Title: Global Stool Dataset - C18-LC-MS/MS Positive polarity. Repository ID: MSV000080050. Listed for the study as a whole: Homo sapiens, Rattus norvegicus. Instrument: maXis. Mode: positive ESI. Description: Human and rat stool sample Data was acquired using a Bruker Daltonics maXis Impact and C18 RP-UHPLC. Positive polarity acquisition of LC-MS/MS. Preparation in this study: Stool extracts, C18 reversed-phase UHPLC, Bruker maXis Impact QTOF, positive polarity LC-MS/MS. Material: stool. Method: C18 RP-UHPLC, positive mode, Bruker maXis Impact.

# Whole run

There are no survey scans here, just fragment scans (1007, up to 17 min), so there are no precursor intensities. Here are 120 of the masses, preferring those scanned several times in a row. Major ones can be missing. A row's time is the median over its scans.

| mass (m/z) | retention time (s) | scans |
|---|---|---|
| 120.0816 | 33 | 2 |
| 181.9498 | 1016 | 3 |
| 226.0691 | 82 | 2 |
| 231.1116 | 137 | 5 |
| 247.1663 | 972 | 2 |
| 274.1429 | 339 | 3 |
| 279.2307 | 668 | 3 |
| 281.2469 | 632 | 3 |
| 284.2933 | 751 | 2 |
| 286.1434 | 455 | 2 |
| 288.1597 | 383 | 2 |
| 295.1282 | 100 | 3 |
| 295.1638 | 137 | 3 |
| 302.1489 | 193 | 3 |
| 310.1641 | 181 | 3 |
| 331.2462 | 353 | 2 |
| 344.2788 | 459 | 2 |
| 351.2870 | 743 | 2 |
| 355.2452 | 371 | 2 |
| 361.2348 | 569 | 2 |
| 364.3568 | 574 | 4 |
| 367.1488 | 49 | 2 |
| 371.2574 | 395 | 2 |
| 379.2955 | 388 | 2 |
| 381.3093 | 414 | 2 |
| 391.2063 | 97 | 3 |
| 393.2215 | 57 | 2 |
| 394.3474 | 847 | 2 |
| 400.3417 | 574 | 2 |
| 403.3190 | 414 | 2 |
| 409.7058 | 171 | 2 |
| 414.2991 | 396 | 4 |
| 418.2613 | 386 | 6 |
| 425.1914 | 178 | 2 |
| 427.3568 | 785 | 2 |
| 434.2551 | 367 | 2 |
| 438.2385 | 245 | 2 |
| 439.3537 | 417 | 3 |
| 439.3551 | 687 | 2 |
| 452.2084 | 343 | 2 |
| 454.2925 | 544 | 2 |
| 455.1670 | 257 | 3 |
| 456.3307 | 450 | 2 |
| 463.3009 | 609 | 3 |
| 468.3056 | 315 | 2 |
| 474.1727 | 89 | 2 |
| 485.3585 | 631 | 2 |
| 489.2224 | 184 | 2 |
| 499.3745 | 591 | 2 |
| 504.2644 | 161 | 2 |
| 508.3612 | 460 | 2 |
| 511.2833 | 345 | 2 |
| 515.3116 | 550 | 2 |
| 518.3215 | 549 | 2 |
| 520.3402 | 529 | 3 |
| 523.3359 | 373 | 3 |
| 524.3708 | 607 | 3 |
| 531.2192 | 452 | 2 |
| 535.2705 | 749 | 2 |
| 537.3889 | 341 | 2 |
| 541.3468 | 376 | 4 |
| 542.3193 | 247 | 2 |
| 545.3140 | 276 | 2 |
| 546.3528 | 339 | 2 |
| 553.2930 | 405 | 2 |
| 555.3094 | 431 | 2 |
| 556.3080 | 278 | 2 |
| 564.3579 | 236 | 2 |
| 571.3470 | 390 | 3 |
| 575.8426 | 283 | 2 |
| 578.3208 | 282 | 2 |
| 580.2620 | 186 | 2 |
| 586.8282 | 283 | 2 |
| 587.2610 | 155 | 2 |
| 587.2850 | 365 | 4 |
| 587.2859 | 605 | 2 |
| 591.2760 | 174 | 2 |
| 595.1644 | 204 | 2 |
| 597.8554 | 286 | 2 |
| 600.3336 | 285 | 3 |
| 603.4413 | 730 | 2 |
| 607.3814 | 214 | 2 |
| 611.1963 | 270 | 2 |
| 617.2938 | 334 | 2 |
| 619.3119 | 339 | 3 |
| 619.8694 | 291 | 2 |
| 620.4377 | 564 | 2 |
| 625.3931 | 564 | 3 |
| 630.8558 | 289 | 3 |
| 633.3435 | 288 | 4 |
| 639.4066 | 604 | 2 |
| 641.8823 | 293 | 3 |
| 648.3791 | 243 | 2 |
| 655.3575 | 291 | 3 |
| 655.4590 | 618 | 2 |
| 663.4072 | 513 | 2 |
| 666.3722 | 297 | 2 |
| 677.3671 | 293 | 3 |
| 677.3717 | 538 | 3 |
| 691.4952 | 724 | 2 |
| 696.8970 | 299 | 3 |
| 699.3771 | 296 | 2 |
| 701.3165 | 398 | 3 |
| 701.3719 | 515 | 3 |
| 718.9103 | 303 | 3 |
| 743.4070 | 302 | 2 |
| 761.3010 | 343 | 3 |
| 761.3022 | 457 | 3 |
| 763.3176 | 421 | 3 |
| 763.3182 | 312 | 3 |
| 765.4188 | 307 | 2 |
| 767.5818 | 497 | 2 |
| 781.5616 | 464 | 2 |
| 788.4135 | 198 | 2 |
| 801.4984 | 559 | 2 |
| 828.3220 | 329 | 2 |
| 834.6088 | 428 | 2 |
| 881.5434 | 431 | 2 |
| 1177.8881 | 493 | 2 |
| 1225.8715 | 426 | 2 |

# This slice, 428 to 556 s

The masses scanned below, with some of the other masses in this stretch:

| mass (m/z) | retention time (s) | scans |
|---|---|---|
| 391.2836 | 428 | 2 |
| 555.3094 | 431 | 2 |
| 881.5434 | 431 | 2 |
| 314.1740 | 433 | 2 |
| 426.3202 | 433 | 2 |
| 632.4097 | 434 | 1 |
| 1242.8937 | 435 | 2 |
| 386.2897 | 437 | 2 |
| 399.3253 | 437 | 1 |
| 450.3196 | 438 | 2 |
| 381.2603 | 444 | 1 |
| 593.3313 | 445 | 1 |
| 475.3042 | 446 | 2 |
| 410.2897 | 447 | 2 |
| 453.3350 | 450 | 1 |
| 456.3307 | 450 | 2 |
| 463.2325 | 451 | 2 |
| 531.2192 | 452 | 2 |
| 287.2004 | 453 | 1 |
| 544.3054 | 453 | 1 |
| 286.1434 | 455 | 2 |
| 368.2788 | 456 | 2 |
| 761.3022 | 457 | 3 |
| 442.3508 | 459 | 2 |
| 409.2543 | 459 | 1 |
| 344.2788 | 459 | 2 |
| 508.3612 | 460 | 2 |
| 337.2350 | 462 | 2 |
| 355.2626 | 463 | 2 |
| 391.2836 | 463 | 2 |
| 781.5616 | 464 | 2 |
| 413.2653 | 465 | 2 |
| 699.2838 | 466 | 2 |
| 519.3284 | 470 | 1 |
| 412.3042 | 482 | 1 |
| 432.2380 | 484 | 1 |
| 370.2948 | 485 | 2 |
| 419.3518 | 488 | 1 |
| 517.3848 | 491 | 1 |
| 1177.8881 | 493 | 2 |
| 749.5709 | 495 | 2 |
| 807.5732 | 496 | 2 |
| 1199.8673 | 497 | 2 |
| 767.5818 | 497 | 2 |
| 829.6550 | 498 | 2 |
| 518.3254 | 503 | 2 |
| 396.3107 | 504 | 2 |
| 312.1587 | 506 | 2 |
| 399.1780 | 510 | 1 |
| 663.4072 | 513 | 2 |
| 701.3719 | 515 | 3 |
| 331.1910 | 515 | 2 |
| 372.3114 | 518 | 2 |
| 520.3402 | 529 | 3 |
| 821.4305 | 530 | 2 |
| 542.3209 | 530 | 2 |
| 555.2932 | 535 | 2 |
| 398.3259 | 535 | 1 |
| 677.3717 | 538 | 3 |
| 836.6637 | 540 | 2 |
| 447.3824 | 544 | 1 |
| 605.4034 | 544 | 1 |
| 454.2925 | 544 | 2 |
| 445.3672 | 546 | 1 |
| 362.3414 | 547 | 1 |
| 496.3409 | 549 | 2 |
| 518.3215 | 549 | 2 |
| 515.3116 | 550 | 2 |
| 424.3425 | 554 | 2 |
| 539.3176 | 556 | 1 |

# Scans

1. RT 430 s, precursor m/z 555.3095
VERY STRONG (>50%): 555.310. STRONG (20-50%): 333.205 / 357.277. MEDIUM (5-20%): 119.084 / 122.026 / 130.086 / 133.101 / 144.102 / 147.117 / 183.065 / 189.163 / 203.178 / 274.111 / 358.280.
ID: Fragments with one fitting formula: 147.117 C11H15+, 144.102 C7H14NO2+, 133.101 C10H13+, 130.086 C6H12NO2+.

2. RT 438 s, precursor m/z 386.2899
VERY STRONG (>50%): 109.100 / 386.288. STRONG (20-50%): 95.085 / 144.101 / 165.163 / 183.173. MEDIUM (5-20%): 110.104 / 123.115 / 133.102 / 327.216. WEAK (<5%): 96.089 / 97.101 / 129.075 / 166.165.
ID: Ion C21H40NO5+, likely [M+H]+ of C21H39NO5; structure open.
Assigned peaks:
- 95.085 = C7H11+
- 97.101 = C7H13+
- 109.100 = C8H13+
- 133.102 = C10H13+
- 144.101 = C7H14NO2+
- 165.163 = C12H21+
- 183.173 = C12H23O+
- 327.216 = C18H31O5+ (loss of C3H9N)
- 386.288 = C21H40NO5+ (precursor)

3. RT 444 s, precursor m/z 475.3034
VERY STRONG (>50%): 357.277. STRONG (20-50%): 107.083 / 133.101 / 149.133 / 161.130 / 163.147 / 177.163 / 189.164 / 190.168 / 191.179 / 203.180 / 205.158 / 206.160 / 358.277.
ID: Ion formula probably C28H43O6+.

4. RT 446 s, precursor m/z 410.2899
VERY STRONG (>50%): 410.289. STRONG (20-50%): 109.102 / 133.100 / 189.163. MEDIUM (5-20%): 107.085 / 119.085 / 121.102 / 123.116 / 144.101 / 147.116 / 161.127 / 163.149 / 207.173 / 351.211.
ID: Ion formula probably C23H40NO5+.

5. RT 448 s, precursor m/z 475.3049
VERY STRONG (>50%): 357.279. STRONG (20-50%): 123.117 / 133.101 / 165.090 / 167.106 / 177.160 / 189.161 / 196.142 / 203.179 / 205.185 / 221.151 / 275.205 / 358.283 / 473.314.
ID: Ion formula probably C28H43O6+. Some main peaks are unassigned, so the spectrum may be mixed.

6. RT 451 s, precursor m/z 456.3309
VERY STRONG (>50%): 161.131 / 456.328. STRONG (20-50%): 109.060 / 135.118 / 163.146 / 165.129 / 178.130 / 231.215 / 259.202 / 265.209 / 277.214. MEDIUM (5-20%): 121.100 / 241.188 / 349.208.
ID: Ion formula probably C25H46NO6+. This scan alone may not settle the call.

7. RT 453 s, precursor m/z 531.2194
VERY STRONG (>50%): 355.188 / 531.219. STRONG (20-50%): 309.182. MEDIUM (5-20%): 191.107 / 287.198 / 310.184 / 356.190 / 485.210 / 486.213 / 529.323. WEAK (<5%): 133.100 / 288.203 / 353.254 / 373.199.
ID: Ion C26H36NaO10+, likely [M+Na]+ of C26H36O10; structure open.
Assigned peaks:
- 133.100 = C10H13+
- 191.107 = C12H15O2+
- 485.210 = C25H34NaO8+ (loss of CH2O2)
- 531.219 = C26H36NaO10+ (precursor)

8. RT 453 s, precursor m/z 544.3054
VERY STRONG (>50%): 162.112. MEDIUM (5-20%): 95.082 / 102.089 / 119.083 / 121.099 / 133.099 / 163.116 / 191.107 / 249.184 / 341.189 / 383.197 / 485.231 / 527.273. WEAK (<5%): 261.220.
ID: Precursor loses C3H9N to 485.231. Fragments with one fitting formula: 162.112 C7H16NO3+.

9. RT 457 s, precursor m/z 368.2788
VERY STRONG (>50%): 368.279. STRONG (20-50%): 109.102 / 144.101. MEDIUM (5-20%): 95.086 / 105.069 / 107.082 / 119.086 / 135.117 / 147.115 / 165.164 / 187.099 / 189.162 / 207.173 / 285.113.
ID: The ion is C21H38NO4+. This scan alone may not settle the call.

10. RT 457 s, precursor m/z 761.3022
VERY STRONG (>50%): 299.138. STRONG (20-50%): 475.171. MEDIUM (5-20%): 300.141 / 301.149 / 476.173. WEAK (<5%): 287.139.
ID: Tentatively Bilirubin glucuronide, C=CC1=C(C)C(=Cc2[nH]c(Cc3[nH]c(C=C4NC(=O)C(C)=C4C=C)c(C)c3CCC(=O)O)c(CCC(=O)OC3OC(C(=O)O)C(O)C(O)C3O)c2C)NC1=O or a related isomer (C39H44N4O12, [M+H]+). Likely class: Tetrapyrroles and derivatives.
Structure candidates for C39H44N4O12 [M+H]+, most likely first:
- Bilirubin glucuronide, C=CC1=C(C)C(=Cc2[nH]c(Cc3[nH]c(C=C4NC(=O)C(C)=C4C=C)c(C)c3CCC(=O)O)c(CCC(=O)OC3OC(C(=O)O)C(O)C(O)C3O)c2C)NC1=O, p=23%
- mono(glucosyluronic acid)bilirubin, C=CC1=C(C)C(=Cc2[nH]c(Cc3[nH]c(C=C4NC(=O)C(C)=C4C=C)c(C)c3CCC(=O)OC3OC(C(=O)O)C(O)C(O)C3O)c(CCC(=O)O)c2C)NC1=O, p=21%
- C=CC1=C(C)C(=Cc2[nH]c(Cc3[nH]c(C=C4NC(=O)C(C)=C4C=C)c(C)c3CCC(=O)O)c(CCC(=O)OC3C(O)C(O)OC(C(=O)O)C3O)c2C)NC1=O, p=3%
- C=CC1=C(C)C(=Cc2[nH]c(Cc3[nH]c(C=C4NC(=O)C(C)=C4C=C)c(C)c3CCC(=O)O)c(CCC(=O)OC3C(O)OC(C(=O)O)C(O)C3O)c2C)NC1=O, p=3%
- none of these, p=50%
Assigned peaks:
- 299.138 = C17H19N2O3+

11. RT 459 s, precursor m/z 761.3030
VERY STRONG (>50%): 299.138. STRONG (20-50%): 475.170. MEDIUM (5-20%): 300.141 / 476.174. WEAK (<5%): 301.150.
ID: Tentatively Bilirubin glucuronide, C=CC1=C(C)C(=Cc2[nH]c(Cc3[nH]c(C=C4NC(=O)C(C)=C4C=C)c(C)c3CCC(=O)O)c(CCC(=O)OC3OC(C(=O)O)C(O)C(O)C3O)c2C)NC1=O or a related isomer (C39H44N4O12, [M+H]+).
Structure candidates for C39H44N4O12 [M+H]+, most likely first:
- Bilirubin glucuronide, C=CC1=C(C)C(=Cc2[nH]c(Cc3[nH]c(C=C4NC(=O)C(C)=C4C=C)c(C)c3CCC(=O)O)c(CCC(=O)OC3OC(C(=O)O)C(O)C(O)C3O)c2C)NC1=O, p=23%
- mono(glucosyluronic acid)bilirubin, C=CC1=C(C)C(=Cc2[nH]c(Cc3[nH]c(C=C4NC(=O)C(C)=C4C=C)c(C)c3CCC(=O)OC3OC(C(=O)O)C(O)C(O)C3O)c(CCC(=O)O)c2C)NC1=O, p=21%
- C=CC1=C(C)C(=Cc2[nH]c(Cc3[nH]c(C=C4NC(=O)C(C)=C4C=C)c(C)c3CCC(=O)O)c(CCC(=O)OC3C(O)C(O)OC(C(=O)O)C3O)c2C)NC1=O, p=3%
- C=CC1=C(C)C(=Cc2[nH]c(Cc3[nH]c(C=C4NC(=O)C(C)=C4C=C)c(C)c3CCC(=O)O)c(CCC(=O)OC3C(O)OC(C(=O)O)C(O)C3O)c2C)NC1=O, p=3%
- none of these, p=50%
Assigned peaks:
- 299.138 = C17H19N2O3+
- 475.170 = C23H27N2O9+

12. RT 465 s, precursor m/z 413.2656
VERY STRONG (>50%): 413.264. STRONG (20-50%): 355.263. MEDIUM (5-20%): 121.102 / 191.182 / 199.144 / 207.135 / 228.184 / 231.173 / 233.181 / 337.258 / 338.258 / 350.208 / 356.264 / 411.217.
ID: Ion formula probably C24H38NaO4+.

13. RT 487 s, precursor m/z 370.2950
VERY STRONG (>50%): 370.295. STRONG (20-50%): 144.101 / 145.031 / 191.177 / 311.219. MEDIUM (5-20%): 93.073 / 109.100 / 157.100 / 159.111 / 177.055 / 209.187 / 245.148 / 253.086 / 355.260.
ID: Ion formula probably C21H40NO4+.

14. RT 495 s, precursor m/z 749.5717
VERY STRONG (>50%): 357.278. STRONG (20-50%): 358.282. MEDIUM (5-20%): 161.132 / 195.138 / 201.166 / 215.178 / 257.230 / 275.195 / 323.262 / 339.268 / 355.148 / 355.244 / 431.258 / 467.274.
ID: Ion formula probably C48H77O6+. This scan alone may not settle the call.
Assigned peaks:
- 161.132 = C12H17+
- 195.138 = C12H19O2+
- 215.178 = C16H23+
- 339.268 = C24H35O+
- 357.278 = C24H37O2+
- 467.274 = C29H39O5+

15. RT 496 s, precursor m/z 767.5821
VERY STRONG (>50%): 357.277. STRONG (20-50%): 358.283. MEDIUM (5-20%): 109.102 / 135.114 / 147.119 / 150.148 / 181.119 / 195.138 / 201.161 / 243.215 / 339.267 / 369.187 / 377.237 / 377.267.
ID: Ion C48H79O7+, likely [M+H]+ of C48H78O7; structure open.
Assigned peaks:
- 195.138 = C12H19O2+
- 339.267 = C24H35O+
- 357.277 = C24H37O2+
- 369.187 = C19H29O7+
- 377.267 = C23H37O4+

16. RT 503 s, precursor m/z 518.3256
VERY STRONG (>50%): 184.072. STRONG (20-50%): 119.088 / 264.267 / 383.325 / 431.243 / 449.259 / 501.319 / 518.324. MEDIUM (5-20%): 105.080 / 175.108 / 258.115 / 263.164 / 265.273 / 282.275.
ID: The ion is C26H49NO7P+. This scan alone may not settle the call.

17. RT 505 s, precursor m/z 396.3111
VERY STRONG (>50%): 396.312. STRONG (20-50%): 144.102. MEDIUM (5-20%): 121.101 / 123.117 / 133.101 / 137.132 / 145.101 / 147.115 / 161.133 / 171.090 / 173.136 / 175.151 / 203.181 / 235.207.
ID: Ion formula probably C23H42NO4+.

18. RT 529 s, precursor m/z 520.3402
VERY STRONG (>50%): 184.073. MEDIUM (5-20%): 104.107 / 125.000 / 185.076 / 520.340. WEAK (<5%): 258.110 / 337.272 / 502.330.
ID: Level 3: LPC 18:2 | C26H50NO7P | [M+H]+. Double-bond position and branching are not determined.
Assigned peaks:
- 104.107 = C5H14NO+
- 125.000 = C2H6O4P+
- 184.073 = C5H15NO4P+
- 337.272 = C21H37O3+
- 502.330 = C26H49NO6P+ (loss of H2O)
- 520.340 = C26H51NO7P+ (precursor)

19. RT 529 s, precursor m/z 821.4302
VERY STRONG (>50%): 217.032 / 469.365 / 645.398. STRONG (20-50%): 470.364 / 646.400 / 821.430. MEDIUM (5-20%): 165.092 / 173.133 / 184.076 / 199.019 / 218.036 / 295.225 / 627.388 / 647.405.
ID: Ion formula probably C41H66NaO15+. This scan alone may not settle the call.
Assigned peaks:
- 199.019 = C6H8NaO6+
- 295.225 = C18H31O3+
- 646.400 = C35H59NaO9+•
- 821.430 = C41H66NaO15+ (precursor)

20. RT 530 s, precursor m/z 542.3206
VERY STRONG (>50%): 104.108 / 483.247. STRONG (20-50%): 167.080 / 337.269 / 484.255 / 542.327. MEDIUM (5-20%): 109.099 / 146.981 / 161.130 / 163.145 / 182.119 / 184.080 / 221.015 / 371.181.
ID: Comes out with scan 18, and the two masses fit one molecule, C26H50NO7P, as [M+H]+ there and [M+Na]+ here. Tentatively the lipid LPC 18:2 (C26H50NO7P, [M+Na]+).
Assigned peaks:
- 146.981 = C2H5NaO4P+
- 337.269 = C19H38NaO3+
- 483.247 = C23H41NaO7P+ (loss of C3H9N)

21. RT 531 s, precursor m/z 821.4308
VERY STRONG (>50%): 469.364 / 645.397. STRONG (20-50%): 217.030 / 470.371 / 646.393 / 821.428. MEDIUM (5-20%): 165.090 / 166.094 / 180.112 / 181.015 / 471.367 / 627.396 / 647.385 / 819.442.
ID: Ion formula probably C41H66NaO15+. This scan alone may not settle the call.
Assigned peaks:
- 165.090 = C10H13O2+
- 217.030 = C6H10NaO7+
- 646.393 = C33H58O12+•
- 821.428 = C41H66NaO15+ (precursor)

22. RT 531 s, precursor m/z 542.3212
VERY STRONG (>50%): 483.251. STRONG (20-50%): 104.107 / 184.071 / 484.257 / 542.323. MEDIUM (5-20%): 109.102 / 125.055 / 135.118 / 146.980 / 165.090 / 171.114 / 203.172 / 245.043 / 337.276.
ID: Comes out with scan 18, and together they fit one molecule, C26H50NO7P, as [M+H]+ there and [M+Na]+ here. The ion is then C26H50NNaO7P+.

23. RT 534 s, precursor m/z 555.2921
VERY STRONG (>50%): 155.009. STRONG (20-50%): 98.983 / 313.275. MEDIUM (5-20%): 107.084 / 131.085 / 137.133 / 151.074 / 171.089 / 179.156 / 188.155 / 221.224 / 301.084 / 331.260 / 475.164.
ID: Ion formula probably C25H48O11P+. This scan alone may not settle the call.

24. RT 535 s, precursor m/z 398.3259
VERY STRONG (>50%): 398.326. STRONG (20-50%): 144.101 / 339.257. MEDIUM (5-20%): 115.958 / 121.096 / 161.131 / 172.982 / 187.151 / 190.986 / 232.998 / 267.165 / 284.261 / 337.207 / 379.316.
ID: Ion formula probably C23H44NO4+. This scan alone may not settle the call.

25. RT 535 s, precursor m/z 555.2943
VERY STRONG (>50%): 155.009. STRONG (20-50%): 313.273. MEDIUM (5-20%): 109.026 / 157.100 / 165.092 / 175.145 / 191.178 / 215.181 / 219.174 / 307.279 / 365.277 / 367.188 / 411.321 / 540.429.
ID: Ion formula probably C25H48O11P+. This scan alone may not settle the call.

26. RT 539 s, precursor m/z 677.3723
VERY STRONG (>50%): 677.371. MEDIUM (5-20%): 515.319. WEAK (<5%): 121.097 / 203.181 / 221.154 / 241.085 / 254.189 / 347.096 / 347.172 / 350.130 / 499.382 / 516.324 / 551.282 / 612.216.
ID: Precursor loses C6H10O5 to 515.319. Fragments with one fitting formula: 121.097 C4H13N2O2+.

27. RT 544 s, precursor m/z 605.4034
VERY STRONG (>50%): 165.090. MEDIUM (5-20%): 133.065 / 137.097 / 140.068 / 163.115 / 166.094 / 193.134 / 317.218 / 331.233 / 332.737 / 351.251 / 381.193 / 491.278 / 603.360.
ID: Ion formula probably C35H57O8+. This scan alone may not settle the call.
Assigned peaks:
- 133.065 = C9H9O+
- 165.090 = C10H13O2+
- 351.251 = C21H35O4+

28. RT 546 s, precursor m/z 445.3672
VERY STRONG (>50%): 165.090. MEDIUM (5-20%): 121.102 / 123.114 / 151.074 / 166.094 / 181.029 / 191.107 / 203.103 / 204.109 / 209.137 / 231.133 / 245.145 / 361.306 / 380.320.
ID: Ion formula probably C29H49O3+.
Assigned peaks:
- 151.074 = C9H11O2+
- 165.090 = C10H13O2+

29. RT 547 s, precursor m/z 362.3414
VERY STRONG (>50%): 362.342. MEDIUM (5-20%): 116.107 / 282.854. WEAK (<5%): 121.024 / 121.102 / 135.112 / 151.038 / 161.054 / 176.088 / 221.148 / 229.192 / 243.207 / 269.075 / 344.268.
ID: Ion formula probably C24H44NO+.

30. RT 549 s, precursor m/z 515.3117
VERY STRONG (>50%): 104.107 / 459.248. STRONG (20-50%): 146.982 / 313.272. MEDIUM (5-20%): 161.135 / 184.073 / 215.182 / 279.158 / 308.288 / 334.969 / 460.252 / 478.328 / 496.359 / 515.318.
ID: Precursor loses C4H8 to 459.248. Fragments with one fitting formula: 104.107 C5H14NO+.

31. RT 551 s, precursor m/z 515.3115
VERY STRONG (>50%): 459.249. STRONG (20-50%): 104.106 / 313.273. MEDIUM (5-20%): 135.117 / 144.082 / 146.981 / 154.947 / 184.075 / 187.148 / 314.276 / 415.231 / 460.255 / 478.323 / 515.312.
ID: Precursor loses C4H8 to 459.249. Fragments with one fitting formula: 135.117 C10H15+, 104.106 C5H14NO+.

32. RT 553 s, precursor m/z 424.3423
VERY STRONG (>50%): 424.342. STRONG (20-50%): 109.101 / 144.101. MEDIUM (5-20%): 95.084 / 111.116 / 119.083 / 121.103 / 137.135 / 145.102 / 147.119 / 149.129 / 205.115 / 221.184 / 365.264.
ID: Ion formula probably C25H46NO4+.

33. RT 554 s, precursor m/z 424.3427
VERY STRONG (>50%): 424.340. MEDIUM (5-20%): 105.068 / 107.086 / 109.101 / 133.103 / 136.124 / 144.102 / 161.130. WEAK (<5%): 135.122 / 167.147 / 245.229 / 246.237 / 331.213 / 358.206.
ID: Ion formula probably C25H46NO4+. This scan alone may not settle the call.

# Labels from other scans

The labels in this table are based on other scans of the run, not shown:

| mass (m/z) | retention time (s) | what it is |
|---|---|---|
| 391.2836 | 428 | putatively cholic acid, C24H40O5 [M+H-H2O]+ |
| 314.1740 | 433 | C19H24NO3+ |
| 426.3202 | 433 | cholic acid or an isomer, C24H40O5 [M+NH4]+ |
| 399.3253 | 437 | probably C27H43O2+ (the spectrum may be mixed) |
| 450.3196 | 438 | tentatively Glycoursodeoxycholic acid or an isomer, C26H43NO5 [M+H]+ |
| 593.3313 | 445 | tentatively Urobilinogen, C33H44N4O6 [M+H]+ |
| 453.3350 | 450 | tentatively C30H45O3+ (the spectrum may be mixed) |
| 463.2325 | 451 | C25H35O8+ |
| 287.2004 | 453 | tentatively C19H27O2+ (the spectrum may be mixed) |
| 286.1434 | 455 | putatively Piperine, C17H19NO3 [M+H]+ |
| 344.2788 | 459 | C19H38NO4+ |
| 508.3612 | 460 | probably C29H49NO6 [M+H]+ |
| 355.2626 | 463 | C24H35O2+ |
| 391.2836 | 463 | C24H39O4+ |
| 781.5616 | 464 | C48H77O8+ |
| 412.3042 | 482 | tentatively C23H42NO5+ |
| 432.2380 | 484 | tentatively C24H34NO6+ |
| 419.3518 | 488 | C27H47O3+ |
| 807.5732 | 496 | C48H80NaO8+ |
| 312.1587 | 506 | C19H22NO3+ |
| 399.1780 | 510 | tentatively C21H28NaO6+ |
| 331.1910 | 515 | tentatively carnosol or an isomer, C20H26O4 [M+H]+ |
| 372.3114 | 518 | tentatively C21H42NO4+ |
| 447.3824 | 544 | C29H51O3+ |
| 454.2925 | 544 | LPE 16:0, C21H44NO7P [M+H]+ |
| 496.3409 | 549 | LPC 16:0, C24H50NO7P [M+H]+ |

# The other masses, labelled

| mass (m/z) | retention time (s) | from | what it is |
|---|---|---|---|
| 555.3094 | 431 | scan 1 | unknown |
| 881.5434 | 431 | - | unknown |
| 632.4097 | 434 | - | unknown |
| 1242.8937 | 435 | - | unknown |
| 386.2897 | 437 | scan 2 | probably C21H39NO5 [M+H]+ |
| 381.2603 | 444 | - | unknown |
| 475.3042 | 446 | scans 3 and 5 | tentatively C28H43O6+ |
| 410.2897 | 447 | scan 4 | tentatively C23H40NO5+ |
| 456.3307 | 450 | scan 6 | tentatively C25H46NO6+ |
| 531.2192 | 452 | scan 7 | probably C26H36O10 [M+Na]+ |
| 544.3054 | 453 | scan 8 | unknown |
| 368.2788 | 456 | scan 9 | probably C21H38NO4+ |
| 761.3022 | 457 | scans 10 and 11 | tentatively Bilirubin glucuronide or an isomer, C39H44N4O12 [M+H]+ |
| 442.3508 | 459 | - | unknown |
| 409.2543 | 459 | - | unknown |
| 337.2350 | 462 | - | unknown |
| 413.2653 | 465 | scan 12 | tentatively C24H38NaO4+ |
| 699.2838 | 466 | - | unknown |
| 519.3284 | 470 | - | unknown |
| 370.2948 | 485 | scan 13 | tentatively C21H40NO4+ |
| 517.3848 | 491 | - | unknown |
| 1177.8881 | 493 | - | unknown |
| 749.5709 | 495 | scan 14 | tentatively C48H77O6+ |
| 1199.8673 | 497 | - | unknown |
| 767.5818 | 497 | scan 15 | probably C48H78O7 [M+H]+ |
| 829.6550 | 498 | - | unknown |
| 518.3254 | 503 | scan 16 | probably C26H49NO7P+ |
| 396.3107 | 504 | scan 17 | tentatively C23H42NO4+ |
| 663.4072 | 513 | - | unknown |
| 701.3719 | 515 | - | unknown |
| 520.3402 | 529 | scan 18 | LPC 18:2, C26H50NO7P [M+H]+ |
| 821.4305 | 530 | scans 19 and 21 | tentatively C41H66NaO15+ |
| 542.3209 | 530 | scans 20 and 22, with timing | probably [M+Na]+ of the molecule that gives 520.3402 (LPC 18:2) |
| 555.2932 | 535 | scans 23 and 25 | tentatively C25H48O11P+ |
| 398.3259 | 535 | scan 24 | tentatively C23H44NO4+ |
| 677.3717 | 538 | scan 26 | unknown |
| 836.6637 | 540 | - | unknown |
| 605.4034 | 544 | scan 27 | tentatively C35H57O8+ |
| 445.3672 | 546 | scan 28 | tentatively C29H49O3+ |
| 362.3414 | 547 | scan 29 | tentatively C24H44NO+ |
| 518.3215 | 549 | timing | probably [M+Na]+ of the molecule that gives 496.3409 (LPC 16:0) |
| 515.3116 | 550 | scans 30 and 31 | unknown |
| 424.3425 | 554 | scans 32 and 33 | tentatively C25H46NO4+ |
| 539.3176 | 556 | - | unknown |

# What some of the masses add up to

- At 529 s, 2 masses probably come from one molecule, LPC 18:2 (C26H50NO7P): 520.3402 [M+H]+ and 542.3209 [M+Na]+.
- At 549 s, 2 masses probably come from one molecule, LPC 16:0 (C24H50NO7P): 496.3409 [M+H]+ and 518.3215 [M+Na]+.